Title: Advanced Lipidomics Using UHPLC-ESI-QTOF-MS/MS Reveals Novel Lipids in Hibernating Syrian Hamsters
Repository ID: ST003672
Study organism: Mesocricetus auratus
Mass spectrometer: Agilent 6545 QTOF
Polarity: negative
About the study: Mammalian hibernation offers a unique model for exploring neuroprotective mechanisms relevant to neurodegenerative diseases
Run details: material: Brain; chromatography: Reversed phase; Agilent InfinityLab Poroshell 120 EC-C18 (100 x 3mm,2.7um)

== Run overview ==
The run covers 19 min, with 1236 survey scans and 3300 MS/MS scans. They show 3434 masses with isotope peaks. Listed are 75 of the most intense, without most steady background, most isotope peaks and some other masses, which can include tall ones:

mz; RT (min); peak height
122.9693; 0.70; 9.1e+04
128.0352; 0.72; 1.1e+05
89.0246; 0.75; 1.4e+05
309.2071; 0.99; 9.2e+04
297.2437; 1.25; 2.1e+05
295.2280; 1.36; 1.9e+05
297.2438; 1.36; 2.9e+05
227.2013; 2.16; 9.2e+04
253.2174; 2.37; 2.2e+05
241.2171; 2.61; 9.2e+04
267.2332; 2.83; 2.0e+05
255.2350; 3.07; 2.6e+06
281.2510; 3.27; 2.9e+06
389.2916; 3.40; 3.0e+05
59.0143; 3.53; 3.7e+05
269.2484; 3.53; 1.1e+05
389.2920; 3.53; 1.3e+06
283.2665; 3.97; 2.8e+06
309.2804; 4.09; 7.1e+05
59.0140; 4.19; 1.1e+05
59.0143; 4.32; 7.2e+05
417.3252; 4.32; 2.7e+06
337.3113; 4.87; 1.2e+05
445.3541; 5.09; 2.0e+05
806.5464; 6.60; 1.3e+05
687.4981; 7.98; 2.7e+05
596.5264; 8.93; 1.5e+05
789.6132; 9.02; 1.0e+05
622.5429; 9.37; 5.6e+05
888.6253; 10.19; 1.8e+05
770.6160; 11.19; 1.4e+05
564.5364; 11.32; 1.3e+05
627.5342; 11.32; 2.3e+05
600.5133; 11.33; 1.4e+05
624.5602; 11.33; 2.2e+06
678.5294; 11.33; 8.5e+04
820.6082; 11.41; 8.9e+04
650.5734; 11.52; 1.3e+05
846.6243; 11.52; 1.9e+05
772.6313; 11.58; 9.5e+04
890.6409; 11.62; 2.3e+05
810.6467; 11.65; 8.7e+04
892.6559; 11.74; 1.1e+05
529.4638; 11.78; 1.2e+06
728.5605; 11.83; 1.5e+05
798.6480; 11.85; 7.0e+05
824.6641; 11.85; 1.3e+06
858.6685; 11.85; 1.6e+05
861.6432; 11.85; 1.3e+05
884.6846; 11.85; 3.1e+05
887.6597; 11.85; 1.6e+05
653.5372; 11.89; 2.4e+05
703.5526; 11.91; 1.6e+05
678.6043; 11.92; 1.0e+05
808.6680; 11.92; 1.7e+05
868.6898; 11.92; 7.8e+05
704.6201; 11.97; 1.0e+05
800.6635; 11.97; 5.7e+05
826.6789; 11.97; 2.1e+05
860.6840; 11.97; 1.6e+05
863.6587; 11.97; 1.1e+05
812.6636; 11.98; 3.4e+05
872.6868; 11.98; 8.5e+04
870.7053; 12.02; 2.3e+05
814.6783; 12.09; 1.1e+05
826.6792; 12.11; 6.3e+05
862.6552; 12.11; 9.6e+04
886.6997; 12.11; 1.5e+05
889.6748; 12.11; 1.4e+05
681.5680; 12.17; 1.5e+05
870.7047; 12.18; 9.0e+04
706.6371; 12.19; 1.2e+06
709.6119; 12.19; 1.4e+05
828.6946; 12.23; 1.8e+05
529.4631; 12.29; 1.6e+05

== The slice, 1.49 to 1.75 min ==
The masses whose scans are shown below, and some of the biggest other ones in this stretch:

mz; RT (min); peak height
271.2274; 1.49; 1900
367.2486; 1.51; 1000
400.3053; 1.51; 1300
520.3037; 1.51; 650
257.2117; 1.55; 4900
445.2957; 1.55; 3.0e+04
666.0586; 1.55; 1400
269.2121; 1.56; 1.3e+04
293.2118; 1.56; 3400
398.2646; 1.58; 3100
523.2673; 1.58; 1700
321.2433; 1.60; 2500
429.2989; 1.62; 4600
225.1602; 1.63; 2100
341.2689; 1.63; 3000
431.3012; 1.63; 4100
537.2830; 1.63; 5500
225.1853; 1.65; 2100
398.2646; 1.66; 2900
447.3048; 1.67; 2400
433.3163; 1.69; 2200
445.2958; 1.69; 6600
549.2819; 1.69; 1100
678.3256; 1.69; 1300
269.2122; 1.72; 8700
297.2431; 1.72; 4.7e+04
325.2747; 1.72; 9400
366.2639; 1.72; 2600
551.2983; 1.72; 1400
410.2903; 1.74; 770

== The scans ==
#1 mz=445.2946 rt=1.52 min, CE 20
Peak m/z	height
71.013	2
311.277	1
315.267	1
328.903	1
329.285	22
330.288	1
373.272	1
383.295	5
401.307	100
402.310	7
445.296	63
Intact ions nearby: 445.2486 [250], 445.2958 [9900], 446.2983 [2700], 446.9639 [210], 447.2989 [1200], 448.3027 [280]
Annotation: Ion C27H41O5-, likely [M-H]- of C27H42O5; structure open.
Peak formulas, by exact mass: 329.285 = C23H37O- | 383.295 = C26H39O2- (loss of CH2O3) | 401.307 = C26H41O3- (loss of CO2) | 445.296 = C27H41O5- precursor

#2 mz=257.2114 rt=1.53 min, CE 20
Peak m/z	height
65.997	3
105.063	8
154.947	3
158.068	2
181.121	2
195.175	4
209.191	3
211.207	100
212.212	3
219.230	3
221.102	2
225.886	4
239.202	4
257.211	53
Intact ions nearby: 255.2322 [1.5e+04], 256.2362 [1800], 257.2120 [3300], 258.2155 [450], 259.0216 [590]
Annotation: Composition C15H29O3-; not identified further. Class: Fatty Acyls.
Peak formulas, by exact mass: 211.207 = C14H27O- (loss of CH2O2) | 239.202 = C15H27O2- (loss of H2O) | 257.211 = C15H29O3- precursor

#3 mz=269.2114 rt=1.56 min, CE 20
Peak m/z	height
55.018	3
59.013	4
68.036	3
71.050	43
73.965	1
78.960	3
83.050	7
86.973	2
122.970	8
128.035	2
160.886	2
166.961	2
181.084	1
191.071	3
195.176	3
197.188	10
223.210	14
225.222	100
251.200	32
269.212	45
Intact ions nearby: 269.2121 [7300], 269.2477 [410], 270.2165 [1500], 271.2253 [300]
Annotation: Composition C16H29O3-; not identified further. Class: Fatty Acyls.
Peak formulas, by exact mass: 59.013 = C2H3O2- | 71.050 = C4H7O- | 83.050 = C5H7O- | 225.222 = C15H29O- (loss of CO2) | 251.200 = C16H27O2- (loss of H2O) | 269.212 = C16H29O3- precursor

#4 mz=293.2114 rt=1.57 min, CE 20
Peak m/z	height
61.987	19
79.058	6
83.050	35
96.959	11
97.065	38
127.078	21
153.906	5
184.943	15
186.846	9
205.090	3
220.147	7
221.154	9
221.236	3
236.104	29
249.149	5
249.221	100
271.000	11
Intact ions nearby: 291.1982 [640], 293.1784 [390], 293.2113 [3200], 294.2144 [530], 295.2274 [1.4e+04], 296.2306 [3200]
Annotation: Composition C18H29O3-; not identified further.
Peak formulas, by exact mass: 83.050 = C5H7O- | 97.065 = C6H9O- | 221.154 = C14H21O2- (loss of C4H8O) | 249.149 = C15H21O3- (loss of C3H8) | 249.221 = C17H29O- (loss of CO2)

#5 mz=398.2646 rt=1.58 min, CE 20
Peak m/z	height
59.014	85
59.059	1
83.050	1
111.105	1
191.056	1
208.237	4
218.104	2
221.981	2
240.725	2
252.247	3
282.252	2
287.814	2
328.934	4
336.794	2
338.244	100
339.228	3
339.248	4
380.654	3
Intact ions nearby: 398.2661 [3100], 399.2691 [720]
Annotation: Ion formula probably C20H36N3O5-.
Peak formulas, by exact mass: 59.014 = C2H3O2- | 338.244 = C18H32N3O3- (loss of C2H4O2)

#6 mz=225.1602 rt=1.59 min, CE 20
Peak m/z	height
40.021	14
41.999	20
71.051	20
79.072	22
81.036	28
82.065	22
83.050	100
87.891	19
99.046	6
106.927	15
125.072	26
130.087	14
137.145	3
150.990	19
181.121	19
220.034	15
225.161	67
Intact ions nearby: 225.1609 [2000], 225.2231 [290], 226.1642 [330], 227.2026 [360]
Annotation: Ion formula probably C12H21N2O2-.

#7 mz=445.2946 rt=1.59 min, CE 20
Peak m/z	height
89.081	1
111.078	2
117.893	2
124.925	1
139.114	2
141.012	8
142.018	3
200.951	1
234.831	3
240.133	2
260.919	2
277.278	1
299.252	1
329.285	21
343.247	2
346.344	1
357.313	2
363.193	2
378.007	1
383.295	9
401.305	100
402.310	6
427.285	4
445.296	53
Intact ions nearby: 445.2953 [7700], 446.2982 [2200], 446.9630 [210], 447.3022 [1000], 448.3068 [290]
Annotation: Composition C27H41O5-; not identified further. This scan alone may not settle the call.
Structure candidates for C27H42O5 [M-H]-, most likely first: CC1CC(C(=O)O)OC2C1C1(C)CCC34CC35CCC(O)C(C)(C)C5CCC4C1(C)C2O, p=11% | none of these, p=89%
Peak formulas, by exact mass: 329.285 = C23H37O- | 383.295 = C26H39O2- (loss of CH2O3) | 401.305 = C26H41O3- (loss of CO2) | 445.296 = C27H41O5- precursor

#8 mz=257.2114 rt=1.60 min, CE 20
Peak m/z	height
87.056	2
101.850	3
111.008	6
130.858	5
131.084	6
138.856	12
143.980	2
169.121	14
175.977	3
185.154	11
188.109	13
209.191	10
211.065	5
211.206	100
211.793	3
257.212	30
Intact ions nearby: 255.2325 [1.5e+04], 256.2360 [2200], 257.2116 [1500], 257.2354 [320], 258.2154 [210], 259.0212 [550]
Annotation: Composition C15H29O3-; not identified further.
Peak formulas, by exact mass: 185.154 = C11H21O2- (loss of C4H8O) | 209.191 = C14H25O- (loss of CH4O2) | 211.206 = C14H27O- (loss of CH2O2) | 257.212 = C15H29O3- precursor

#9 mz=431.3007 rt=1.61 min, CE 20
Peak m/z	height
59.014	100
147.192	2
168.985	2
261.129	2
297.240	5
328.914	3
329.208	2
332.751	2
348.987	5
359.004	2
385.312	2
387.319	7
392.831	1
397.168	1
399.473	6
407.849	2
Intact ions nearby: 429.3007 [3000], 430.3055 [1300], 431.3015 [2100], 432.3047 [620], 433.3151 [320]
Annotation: Ion formula probably C23H43O7-.
Peak formulas, by exact mass: 59.014 = C2H3O2-

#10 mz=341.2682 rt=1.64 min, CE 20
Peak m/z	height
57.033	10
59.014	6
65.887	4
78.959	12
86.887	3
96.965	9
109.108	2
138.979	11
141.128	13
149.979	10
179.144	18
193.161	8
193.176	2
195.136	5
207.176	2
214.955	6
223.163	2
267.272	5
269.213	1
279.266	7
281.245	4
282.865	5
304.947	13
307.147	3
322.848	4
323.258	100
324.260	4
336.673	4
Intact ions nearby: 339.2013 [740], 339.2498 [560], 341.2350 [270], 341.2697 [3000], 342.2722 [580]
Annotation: Ion formula probably C20H37O4-.
Peak formulas, by exact mass: 59.014 = C2H3O2- | 141.128 = C9H17O- | 179.144 = C12H19O- | 323.258 = C20H35O3- (loss of H2O)

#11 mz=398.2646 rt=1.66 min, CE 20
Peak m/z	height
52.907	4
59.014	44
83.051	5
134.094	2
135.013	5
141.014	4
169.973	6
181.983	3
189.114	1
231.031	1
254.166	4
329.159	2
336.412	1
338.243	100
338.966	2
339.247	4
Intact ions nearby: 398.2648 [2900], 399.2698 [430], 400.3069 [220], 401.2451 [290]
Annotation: Ion formula probably C20H36N3O5-.
Peak formulas, by exact mass: 59.014 = C2H3O2- | 83.051 = C5H7O- | 338.243 = C18H32N3O3- (loss of C2H4O2)

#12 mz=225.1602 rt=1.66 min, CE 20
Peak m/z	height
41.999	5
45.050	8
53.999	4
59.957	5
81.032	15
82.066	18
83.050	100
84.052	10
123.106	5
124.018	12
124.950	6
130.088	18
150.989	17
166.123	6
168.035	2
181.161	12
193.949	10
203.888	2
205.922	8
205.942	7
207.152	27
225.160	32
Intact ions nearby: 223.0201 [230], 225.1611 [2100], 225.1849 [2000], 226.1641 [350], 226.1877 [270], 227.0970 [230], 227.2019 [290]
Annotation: Ion C12H21N2O2-, likely [M-H]- of C12H22N2O2; structure open.

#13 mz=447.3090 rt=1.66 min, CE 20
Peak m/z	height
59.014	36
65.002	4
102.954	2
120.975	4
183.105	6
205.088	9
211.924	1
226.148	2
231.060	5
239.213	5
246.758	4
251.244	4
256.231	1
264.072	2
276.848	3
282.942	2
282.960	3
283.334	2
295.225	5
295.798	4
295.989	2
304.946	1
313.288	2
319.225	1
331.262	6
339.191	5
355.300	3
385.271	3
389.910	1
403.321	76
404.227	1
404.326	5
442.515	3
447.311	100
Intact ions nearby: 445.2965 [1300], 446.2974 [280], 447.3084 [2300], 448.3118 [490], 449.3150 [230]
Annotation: Low-mass fragments fit 59.014 C2H3O2-. Formula candidates: C27H43O5- 0.15. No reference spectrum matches.

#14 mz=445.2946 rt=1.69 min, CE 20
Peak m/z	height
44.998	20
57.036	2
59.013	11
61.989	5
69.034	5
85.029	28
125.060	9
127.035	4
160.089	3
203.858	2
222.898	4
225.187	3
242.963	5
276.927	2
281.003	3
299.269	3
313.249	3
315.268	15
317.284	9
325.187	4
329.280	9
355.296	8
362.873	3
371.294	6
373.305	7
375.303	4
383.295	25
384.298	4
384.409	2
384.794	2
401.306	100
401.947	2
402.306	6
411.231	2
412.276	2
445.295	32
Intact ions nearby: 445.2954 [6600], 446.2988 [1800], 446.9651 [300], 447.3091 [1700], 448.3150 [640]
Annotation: Composition C27H41O5-; not identified further.
Structure candidates for C27H42O5 [M-H]-, most likely first: CC1CC(C(=O)O)OC2C1C1(C)CCC34CC35CCC(O)C(C)(C)C5CCC4C1(C)C2O, p=14% | none of these, p=86%
Peak formulas, by exact mass: 44.998 = CHO2- | 59.013 = C2H3O2- | 69.034 = C4H5O- | 85.029 = C4H5O2- | 125.060 = C7H9O2- | 315.268 = C22H35O- | 317.284 = C22H37O- | 371.294 = C25H39O2- (loss of C2H2O3) | 383.295 = C26H39O2- (loss of CH2O3) | 401.306 = C26H41O3- (loss of CO2) | 445.295 = C27H41O5- precursor

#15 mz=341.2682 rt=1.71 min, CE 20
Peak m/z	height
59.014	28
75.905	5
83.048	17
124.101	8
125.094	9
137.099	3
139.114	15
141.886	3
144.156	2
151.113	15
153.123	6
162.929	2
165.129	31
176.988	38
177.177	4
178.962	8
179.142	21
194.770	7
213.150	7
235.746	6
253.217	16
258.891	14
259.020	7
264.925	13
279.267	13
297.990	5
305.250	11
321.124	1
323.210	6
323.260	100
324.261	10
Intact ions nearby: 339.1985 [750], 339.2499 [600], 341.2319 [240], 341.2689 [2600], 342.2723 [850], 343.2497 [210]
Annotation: Ion formula probably C20H37O4-.

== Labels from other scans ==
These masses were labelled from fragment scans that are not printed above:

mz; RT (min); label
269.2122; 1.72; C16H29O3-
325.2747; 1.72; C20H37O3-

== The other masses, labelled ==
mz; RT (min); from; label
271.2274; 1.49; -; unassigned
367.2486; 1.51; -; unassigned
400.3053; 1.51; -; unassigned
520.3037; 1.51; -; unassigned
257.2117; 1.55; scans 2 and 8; C15H29O3-
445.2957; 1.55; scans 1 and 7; probably C27H42O5 [M-H]-
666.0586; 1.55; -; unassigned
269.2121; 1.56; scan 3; C16H29O3-
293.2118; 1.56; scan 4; C18H29O3-
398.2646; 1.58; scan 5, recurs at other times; tentatively C20H36N3O5- (perhaps background, or a peak's tail)
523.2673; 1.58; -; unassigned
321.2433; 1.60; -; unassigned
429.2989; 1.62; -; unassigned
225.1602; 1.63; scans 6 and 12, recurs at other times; probably C12H22N2O2 [M-H]- (perhaps background, or a peak's tail)
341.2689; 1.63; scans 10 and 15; tentatively C20H37O4-
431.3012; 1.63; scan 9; tentatively C23H43O7-
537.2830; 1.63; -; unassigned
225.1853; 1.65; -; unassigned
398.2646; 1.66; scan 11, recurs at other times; tentatively C20H36N3O5- (perhaps background, or a peak's tail)
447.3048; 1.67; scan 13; unassigned
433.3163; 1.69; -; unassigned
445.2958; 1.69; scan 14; C27H41O5-
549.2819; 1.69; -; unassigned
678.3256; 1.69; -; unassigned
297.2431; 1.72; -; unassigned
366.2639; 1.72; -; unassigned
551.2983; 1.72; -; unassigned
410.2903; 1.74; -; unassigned